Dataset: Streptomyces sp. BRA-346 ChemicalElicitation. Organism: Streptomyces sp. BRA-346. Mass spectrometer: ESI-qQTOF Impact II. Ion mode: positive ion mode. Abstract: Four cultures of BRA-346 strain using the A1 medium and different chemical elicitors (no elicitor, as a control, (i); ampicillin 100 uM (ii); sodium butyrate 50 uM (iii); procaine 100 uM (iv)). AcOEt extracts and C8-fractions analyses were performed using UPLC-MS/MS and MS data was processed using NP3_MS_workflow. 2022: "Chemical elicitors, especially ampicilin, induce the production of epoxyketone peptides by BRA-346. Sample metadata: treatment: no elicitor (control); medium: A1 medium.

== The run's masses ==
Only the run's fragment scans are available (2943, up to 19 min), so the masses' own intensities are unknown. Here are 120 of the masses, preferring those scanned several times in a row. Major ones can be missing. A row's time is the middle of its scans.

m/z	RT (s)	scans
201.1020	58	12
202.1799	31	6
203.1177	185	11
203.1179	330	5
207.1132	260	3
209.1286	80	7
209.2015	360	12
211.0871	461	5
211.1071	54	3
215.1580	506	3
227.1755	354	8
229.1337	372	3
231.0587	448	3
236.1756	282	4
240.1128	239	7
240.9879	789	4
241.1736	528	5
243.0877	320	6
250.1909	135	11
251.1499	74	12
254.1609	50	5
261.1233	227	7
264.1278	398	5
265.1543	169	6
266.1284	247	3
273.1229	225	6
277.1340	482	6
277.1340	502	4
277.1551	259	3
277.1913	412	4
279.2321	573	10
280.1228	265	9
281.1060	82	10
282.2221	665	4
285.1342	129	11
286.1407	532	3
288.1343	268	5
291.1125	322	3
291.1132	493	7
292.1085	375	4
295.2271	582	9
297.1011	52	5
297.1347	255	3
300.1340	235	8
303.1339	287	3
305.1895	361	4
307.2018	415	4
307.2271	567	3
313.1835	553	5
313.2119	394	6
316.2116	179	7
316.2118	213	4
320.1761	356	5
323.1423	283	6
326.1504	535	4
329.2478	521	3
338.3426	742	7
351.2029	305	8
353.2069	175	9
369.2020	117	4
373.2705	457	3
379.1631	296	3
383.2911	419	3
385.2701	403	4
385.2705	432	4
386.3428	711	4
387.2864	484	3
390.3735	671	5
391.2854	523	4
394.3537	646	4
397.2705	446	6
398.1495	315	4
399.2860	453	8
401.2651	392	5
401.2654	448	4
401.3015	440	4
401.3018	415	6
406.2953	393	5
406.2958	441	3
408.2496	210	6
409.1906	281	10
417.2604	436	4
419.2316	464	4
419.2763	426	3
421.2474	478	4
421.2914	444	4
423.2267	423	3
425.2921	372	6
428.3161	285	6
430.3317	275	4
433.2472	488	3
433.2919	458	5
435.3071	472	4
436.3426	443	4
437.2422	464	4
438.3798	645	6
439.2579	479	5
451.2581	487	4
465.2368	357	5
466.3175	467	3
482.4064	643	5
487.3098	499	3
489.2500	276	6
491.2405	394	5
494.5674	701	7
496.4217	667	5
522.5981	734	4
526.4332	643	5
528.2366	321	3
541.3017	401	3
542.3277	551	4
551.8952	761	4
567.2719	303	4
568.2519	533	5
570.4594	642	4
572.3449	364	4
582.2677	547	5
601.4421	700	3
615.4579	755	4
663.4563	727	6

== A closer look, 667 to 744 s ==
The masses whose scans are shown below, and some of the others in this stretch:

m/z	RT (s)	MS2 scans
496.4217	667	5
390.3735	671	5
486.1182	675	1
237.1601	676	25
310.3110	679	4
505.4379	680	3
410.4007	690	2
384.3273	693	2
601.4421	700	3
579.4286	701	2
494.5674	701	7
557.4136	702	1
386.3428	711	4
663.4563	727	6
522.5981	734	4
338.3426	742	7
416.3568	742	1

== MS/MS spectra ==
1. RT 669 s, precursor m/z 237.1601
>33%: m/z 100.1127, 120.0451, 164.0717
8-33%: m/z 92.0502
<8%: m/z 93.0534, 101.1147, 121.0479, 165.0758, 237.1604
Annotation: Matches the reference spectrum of Procaine. Formula C13H20N2O2, ion [M+H]+, structure CCN(CC)CCOC(=O)c1ccc(N)cc1. Stereochemistry is not determined. (Benzene and substituted derivatives).
Peaks: 92.0502 C6H6N+; 100.1127 C6H14N+; 120.0451 C7H6NO+ (*C(=O)c1ccc(N)cc1); 164.0717 C9H10NO2+ (*CCOC(=O)c1ccc(N)cc1); 237.1604 C13H21N2O2+ (precursor)

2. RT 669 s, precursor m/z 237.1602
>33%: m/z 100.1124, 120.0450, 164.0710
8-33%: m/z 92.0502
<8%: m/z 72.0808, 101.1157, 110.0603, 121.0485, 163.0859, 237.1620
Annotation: C13H20N2O2, seen as [M+H]+. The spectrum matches Procaine, CCN(CC)CCOC(=O)c1ccc(N)cc1 (MSI level 2).
Peaks: 72.0808 C4H10N+ (*N(CC)CC); 92.0502 C6H6N+; 100.1124 C6H14N+; 120.0450 C7H6NO+ (*C(=O)c1ccc(N)cc1); 164.0710 C9H10NO2+ (*CCOC(=O)c1ccc(N)cc1); 237.1620 C13H21N2O2+ (precursor)

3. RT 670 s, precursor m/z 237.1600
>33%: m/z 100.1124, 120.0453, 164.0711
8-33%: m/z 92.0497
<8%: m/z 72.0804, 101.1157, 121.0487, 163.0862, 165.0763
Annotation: Procaine, C13H20N2O2, [M+H]+, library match (level 2). SMILES CCN(CC)CCOC(=O)c1ccc(N)cc1.
Peaks: 72.0804 C4H10N+ (*N(CC)CC); 92.0497 C6H6N+; 100.1124 C6H14N+; 120.0453 C7H6NO+ (*C(=O)c1ccc(N)cc1); 164.0711 C9H10NO2+ (*CCOC(=O)c1ccc(N)cc1)

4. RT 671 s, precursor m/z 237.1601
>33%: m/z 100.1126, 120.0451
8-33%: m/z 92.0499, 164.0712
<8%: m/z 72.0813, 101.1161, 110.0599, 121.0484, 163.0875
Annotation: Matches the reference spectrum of Procaine. Formula C13H20N2O2, ion [M+H]+, structure CCN(CC)CCOC(=O)c1ccc(N)cc1.
Peaks: 72.0813 C4H10N+ (*N(CC)CC); 92.0499 C6H6N+; 100.1126 C6H14N+; 120.0451 C7H6NO+ (*C(=O)c1ccc(N)cc1); 164.0712 C9H10NO2+ (*CCOC(=O)c1ccc(N)cc1)

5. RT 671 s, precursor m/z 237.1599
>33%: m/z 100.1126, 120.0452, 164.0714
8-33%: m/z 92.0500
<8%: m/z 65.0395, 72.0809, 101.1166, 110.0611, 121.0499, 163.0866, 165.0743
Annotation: Putatively Procaine (C13H20N2O2, [M+H]+): CCN(CC)CCOC(=O)c1ccc(N)cc1.
Peaks: 72.0809 C4H10N+ (*N(CC)CC); 92.0500 C6H6N+; 100.1126 C6H14N+; 120.0452 C7H6NO+ (*C(=O)c1ccc(N)cc1); 164.0714 C9H10NO2+ (*CCOC(=O)c1ccc(N)cc1)

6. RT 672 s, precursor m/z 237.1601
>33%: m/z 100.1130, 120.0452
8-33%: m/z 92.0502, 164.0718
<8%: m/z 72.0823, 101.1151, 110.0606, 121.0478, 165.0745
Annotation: [M+H]+, C13H20N2O2, CCN(CC)CCOC(=O)c1ccc(N)cc1, Procaine [level 2]. (Benzenoids > Benzene and substituted derivatives).
Peaks: 92.0502 C6H6N+; 100.1130 C6H14N+; 120.0452 C7H6NO+ (*C(=O)c1ccc(N)cc1); 164.0718 C9H10NO2+ (*CCOC(=O)c1ccc(N)cc1)

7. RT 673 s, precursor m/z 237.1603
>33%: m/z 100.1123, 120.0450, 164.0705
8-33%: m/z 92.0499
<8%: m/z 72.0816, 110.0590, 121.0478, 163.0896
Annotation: Level 2: Procaine | C13H20N2O2 | [M+H]+ | CCN(CC)CCOC(=O)c1ccc(N)cc1 Isomers are not excluded.
Peaks: 72.0816 C4H10N+ (*N(CC)CC); 92.0499 C6H6N+; 100.1123 C6H14N+; 120.0450 C7H6NO+ (*C(=O)c1ccc(N)cc1); 164.0705 C9H10NO2+ (*CCOC(=O)c1ccc(N)cc1)

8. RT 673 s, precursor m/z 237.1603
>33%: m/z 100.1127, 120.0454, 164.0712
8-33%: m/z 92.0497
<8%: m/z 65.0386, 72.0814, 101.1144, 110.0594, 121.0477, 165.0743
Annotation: [M+H]+, C13H20N2O2, CCN(CC)CCOC(=O)c1ccc(N)cc1, Procaine [level 2] Stereochemistry is not determined. Compound class: Benzenoids > Benzene and substituted derivatives.
Peaks: 72.0814 C4H10N+ (*N(CC)CC); 92.0497 C6H6N+; 100.1127 C6H14N+; 120.0454 C7H6NO+ (*C(=O)c1ccc(N)cc1); 164.0712 C9H10NO2+ (*CCOC(=O)c1ccc(N)cc1)

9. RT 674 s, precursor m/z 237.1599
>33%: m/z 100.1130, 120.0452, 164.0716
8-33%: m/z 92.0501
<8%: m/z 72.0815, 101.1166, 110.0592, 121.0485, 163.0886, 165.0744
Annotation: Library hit: Procaine; C13H20N2O2; [M+H]+; CCN(CC)CCOC(=O)c1ccc(N)cc1.
Peaks: 72.0815 C4H10N+ (*N(CC)CC); 92.0501 C6H6N+; 100.1130 C6H14N+; 120.0452 C7H6NO+ (*C(=O)c1ccc(N)cc1); 164.0716 C9H10NO2+ (*CCOC(=O)c1ccc(N)cc1)

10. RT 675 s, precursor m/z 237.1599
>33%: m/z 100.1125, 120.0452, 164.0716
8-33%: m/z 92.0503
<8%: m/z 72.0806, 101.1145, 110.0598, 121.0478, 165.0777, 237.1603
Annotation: Neutral formula C13H20N2O2 ([M+H]+); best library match Procaine, SMILES CCN(CC)CCOC(=O)c1ccc(N)cc1. Class: Benzene and substituted derivatives.
Peaks: 72.0806 C4H10N+ (*N(CC)CC); 92.0503 C6H6N+; 100.1125 C6H14N+; 120.0452 C7H6NO+ (*C(=O)c1ccc(N)cc1); 164.0716 C9H10NO2+ (*CCOC(=O)c1ccc(N)cc1); 237.1603 C13H21N2O2+ (precursor)

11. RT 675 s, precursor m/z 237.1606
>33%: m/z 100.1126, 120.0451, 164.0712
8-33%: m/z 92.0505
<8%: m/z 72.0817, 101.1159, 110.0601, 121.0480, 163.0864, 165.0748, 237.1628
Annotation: C13H20N2O2, seen as [M+H]+. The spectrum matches Procaine, C(=O)(OCCN(CC)CC)c1ccc(N)cc1 (MSI level 2).
Peaks: 72.0817 C4H10N+ (*N(CC)CC); 92.0505 C6H6N+; 100.1126 C6H14N+; 120.0451 C7H6NO+ (*C(=O)c1ccc(N)cc1); 164.0712 C9H10NO2+ (*CCOC(=O)c1ccc(N)cc1); 237.1628 C13H21N2O2+ (precursor)

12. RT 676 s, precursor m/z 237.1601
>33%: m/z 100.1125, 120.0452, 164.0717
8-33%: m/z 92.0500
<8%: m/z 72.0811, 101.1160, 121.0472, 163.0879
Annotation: C13H20N2O2, seen as [M+H]+. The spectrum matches Procaine, O(CCN(CC)CC)C(=O)c1ccc(N)cc1 (MSI level 2). Isomers are not excluded.
Peaks: 72.0811 C4H10N+ (*N(CC)CC); 92.0500 C6H6N+; 100.1125 C6H14N+; 120.0452 C7H6NO+ (*C(=O)c1ccc(N)cc1); 164.0717 C9H10NO2+ (*CCOC(=O)c1ccc(N)cc1)

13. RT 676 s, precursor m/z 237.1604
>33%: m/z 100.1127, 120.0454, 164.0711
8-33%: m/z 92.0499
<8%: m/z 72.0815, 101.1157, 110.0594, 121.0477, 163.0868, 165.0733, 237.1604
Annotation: Procaine, C13H20N2O2, [M+H]+, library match (level 2). SMILES c1cc(C(=O)OCCN(CC)CC)ccc1N A positional isomer or stereoisomer could give the same spectrum. Belongs to Benzene and substituted derivatives.
Peaks: 72.0815 C4H10N+ (*N(CC)CC); 92.0499 C6H6N+; 100.1127 C6H14N+; 120.0454 C7H6NO+ (*C(=O)c1ccc(N)cc1); 164.0711 C9H10NO2+ (*CCOC(=O)c1ccc(N)cc1); 237.1604 C13H21N2O2+ (precursor)

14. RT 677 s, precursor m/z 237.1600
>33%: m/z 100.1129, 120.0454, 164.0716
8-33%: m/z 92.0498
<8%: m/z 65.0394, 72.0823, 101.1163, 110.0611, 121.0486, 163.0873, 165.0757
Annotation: [M+H]+ of Procaine (C13H20N2O2); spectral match. CCN(CC)CCOC(=O)c1ccc(N)cc1. Belongs to Benzenoids / Benzene and substituted derivatives.
Peaks: 92.0498 C6H6N+; 100.1129 C6H14N+; 120.0454 C7H6NO+ (*C(=O)c1ccc(N)cc1); 164.0716 C9H10NO2+ (*CCOC(=O)c1ccc(N)cc1)

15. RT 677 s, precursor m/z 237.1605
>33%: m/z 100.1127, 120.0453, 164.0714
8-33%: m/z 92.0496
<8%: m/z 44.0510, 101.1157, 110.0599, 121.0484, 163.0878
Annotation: Neutral formula C13H20N2O2 ([M+H]+); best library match Procaine, SMILES CCN(CC)CCOC(=O)c1ccc(N)cc1. A positional isomer or stereoisomer could give the same spectrum.
Peaks: 92.0496 C6H6N+; 100.1127 C6H14N+; 120.0453 C7H6NO+ (*C(=O)c1ccc(N)cc1); 164.0714 C9H10NO2+ (*CCOC(=O)c1ccc(N)cc1)

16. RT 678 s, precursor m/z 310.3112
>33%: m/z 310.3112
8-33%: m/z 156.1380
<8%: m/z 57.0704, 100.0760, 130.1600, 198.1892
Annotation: Ion C20H40NO+, likely [M+H]+ of C20H39NO; structure open. Estimated probability 0.72.
Peaks: 57.0704 C4H9+; 100.0760 C5H10NO+; 130.1600 C8H20N+; 156.1380 C9H18NO+; 310.3112 C20H40NO+ (precursor)

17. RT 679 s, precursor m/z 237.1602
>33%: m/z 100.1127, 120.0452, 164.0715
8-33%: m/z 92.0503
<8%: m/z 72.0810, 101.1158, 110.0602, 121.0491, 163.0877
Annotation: Procaine, C13H20N2O2, [M+H]+, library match (level 2). SMILES CCN(CC)CCOC(=O)c1ccc(N)cc1. Belongs to Benzenoids / Benzene and substituted derivatives.
Peaks: 72.0810 C4H10N+ (*N(CC)CC); 92.0503 C6H6N+; 100.1127 C6H14N+; 120.0452 C7H6NO+ (*C(=O)c1ccc(N)cc1); 164.0715 C9H10NO2+ (*CCOC(=O)c1ccc(N)cc1)

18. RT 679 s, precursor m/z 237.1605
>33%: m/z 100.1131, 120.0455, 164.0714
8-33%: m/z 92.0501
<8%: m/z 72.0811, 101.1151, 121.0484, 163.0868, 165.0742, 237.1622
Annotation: Procaine, C13H20N2O2, [M+H]+, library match (level 2). SMILES CCN(CC)CCOC(=O)c1ccc(N)cc1.
Peaks: 72.0811 C4H10N+ (*N(CC)CC); 92.0501 C6H6N+; 100.1131 C6H14N+; 120.0455 C7H6NO+ (*C(=O)c1ccc(N)cc1); 164.0714 C9H10NO2+ (*CCOC(=O)c1ccc(N)cc1); 237.1622 C13H21N2O2+ (precursor)

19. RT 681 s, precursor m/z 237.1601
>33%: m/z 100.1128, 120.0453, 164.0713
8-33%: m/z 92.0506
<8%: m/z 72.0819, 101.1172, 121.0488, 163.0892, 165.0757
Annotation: C13H20N2O2, seen as [M+H]+. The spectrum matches Procaine, c1cc(N)ccc1C(=O)OCCN(CC)CC (MSI level 2).
Peaks: 72.0819 C4H10N+ (*N(CC)CC); 92.0506 C6H6N+; 100.1128 C6H14N+; 120.0453 C7H6NO+ (*C(=O)c1ccc(N)cc1); 164.0713 C9H10NO2+ (*CCOC(=O)c1ccc(N)cc1)

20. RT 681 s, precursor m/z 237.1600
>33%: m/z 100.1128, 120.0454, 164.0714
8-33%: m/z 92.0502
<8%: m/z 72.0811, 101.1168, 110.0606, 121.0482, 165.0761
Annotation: Neutral formula C13H20N2O2 ([M+H]+); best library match Procaine, SMILES C(CN(CC)CC)OC(=O)c1ccc(N)cc1. Belongs to Benzene and substituted derivatives.
Peaks: 72.0811 C4H10N+ (*N(CC)CC); 92.0502 C6H6N+; 100.1128 C6H14N+; 120.0454 C7H6NO+ (*C(=O)c1ccc(N)cc1); 164.0714 C9H10NO2+ (*CCOC(=O)c1ccc(N)cc1)

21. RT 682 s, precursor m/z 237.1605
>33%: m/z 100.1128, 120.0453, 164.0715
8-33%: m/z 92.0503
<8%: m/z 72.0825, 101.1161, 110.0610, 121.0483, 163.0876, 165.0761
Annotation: Putatively Procaine (C13H20N2O2, [M+H]+): CCN(CC)CCOC(=O)c1ccc(N)cc1.
Peaks: 92.0503 C6H6N+; 100.1128 C6H14N+; 120.0453 C7H6NO+ (*C(=O)c1ccc(N)cc1); 164.0715 C9H10NO2+ (*CCOC(=O)c1ccc(N)cc1)

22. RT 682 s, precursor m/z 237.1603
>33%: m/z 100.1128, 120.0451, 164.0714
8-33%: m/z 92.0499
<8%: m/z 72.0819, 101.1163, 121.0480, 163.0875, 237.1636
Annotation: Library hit: Procaine; C13H20N2O2; [M+H]+; CCN(CC)CCOC(=O)c1ccc(N)cc1. Belongs to Benzene and substituted derivatives.
Peaks: 72.0819 C4H10N+ (*N(CC)CC); 92.0499 C6H6N+; 100.1128 C6H14N+; 120.0451 C7H6NO+ (*C(=O)c1ccc(N)cc1); 164.0714 C9H10NO2+ (*CCOC(=O)c1ccc(N)cc1); 237.1636 C13H21N2O2+ (precursor)

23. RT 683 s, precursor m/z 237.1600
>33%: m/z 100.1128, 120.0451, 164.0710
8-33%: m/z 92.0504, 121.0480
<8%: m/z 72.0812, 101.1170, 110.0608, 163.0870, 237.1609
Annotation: Putatively Procaine (C13H20N2O2, [M+H]+): CCN(CC)CCOC(=O)c1ccc(N)cc1 Regioisomers cannot be ruled out by MS2. Class: Benzene and substituted derivatives.
Peaks: 72.0812 C4H10N+ (*N(CC)CC); 92.0504 C6H6N+; 100.1128 C6H14N+; 120.0451 C7H6NO+ (*C(=O)c1ccc(N)cc1); 164.0710 C9H10NO2+ (*CCOC(=O)c1ccc(N)cc1); 237.1609 C13H21N2O2+ (precursor)

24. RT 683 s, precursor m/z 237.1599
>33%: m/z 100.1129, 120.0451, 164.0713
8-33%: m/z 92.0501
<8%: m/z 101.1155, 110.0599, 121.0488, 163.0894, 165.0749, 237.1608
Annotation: Level 2: Procaine | C13H20N2O2 | [M+H]+ | CCN(CC)CCOC(=O)c1ccc(N)cc1. Belongs to Benzenoids / Benzene and substituted derivatives.
Peaks: 92.0501 C6H6N+; 100.1129 C6H14N+; 120.0451 C7H6NO+ (*C(=O)c1ccc(N)cc1); 164.0713 C9H10NO2+ (*CCOC(=O)c1ccc(N)cc1); 237.1608 C13H21N2O2+ (precursor)

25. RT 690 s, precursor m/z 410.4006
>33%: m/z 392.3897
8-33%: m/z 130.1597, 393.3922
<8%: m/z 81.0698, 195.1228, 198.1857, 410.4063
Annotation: Ion formula C26H52NO2+; adduct and structure open. Estimated probability 1.00.
Peaks: 130.1597 C8H20N+; 392.3897 C26H50NO+ (loss of H2O)

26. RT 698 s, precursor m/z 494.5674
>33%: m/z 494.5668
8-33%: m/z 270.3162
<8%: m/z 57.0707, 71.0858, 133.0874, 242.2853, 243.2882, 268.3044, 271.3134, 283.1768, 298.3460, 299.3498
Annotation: Ion formula C34H72N+; adduct and structure open. Estimated probability 0.99.
Peaks: 57.0707 C4H9+; 71.0858 C5H11+; 242.2853 C16H36N+; 270.3162 C18H40N+; 494.5668 C34H72N+ (precursor)

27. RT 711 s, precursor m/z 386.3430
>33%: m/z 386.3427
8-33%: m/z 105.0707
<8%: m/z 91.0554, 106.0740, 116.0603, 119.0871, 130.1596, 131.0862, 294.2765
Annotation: Ion formula C26H44NO+; adduct and structure open. Estimated probability 1.00.
Peaks: 105.0707 C8H9+; 119.0871 C9H11+; 130.1596 C8H20N+; 131.0862 C10H11+; 386.3427 C26H44NO+ (precursor)

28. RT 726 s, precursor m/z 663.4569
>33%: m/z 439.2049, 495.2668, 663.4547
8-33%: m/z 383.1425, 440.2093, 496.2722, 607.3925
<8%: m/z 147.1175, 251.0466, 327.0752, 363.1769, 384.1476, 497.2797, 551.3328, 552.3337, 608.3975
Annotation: Level 3: C42H63O4P | [M+H]+ | Tris(2,4-di-tert-butylphenyl)phosphate or isomer | CC(C)(C)c1ccc(OP(=O)(Oc2ccc(C(C)(C)C)cc2C(C)(C)C)Oc2ccc(C(C)(C)C)cc2C(C)(C)C)c(C(C)(C)C)c1. Class: Organic acids and derivatives > Organic phosphoric acids and derivatives.
Peaks: 383.1425 C22H24O4P+; 439.2049 C26H32O4P+; 495.2668 C30H40O4P+; 551.3328 C34H48O4P+; 607.3925 C38H56O4P+ (loss of C4H8); 663.4547 C42H64O4P+ (precursor)

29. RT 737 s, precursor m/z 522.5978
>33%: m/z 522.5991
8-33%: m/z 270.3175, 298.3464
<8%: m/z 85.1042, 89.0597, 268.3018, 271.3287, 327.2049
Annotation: Ion formula C36H76N+; adduct and structure open. Estimated probability 0.97. Class: Organonitrogen compounds.
Peaks: 268.3018 C18H38N+; 270.3175 C18H40N+; 298.3464 C20H44N+; 522.5991 C36H76N+ (precursor)

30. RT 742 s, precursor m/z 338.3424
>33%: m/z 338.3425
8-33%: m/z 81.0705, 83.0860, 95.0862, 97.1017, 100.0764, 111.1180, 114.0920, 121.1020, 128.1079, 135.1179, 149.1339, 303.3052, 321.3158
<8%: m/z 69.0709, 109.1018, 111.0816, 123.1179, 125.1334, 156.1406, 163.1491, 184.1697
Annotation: [M+H]+ of FA 22:1 amide, C22H43NO; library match, given at the level the spectrum supports. Double-bond position and branching are not determined. Belongs to fatty acid amide.
Peaks: 81.0705 C6H9+; 83.0860 C6H11+; 95.0862 C7H11+; 97.1017 C7H13+; 100.0764 C5H10NO+; 109.1018 C8H13+; 111.0816 C7H11O+; 111.1180 C8H15+; 114.0920 C6H12NO+; 121.1020 C9H13+; 123.1179 C9H15+; 125.1334 C9H17+; 128.1079 C7H14NO+; 135.1179 C10H15+; 149.1339 C11H17+; 163.1491 C12H19+; 184.1697 C11H22NO+; 303.3052 C22H39+ (loss of H2O + NH3); 321.3158 C22H41O+ (loss of NH3); 338.3425 C22H44NO+ (precursor)

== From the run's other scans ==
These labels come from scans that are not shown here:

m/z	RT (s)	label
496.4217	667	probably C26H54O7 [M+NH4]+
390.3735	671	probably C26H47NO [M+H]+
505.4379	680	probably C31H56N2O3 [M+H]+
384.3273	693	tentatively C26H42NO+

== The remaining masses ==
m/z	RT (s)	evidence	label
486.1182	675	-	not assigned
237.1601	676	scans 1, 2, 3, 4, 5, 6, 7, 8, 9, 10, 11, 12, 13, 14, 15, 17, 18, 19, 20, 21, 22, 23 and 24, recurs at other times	putatively Procaine, C13H20N2O2 [M+H]+ (perhaps background, or a peak's tail)
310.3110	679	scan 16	probably C20H39NO [M+H]+
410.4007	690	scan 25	C26H52NO2+
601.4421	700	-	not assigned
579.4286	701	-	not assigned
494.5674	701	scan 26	C34H72N+
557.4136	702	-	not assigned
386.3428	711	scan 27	C26H44NO+
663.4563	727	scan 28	tentatively Tris(2,4-di-tert-butylphenyl)phosphate or an isomer, C42H63O4P [M+H]+, usually a lab contaminant
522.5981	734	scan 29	C36H76N+
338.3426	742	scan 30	putatively FA 22:1 amide, C22H43NO [M+H]+, usually a lab contaminant
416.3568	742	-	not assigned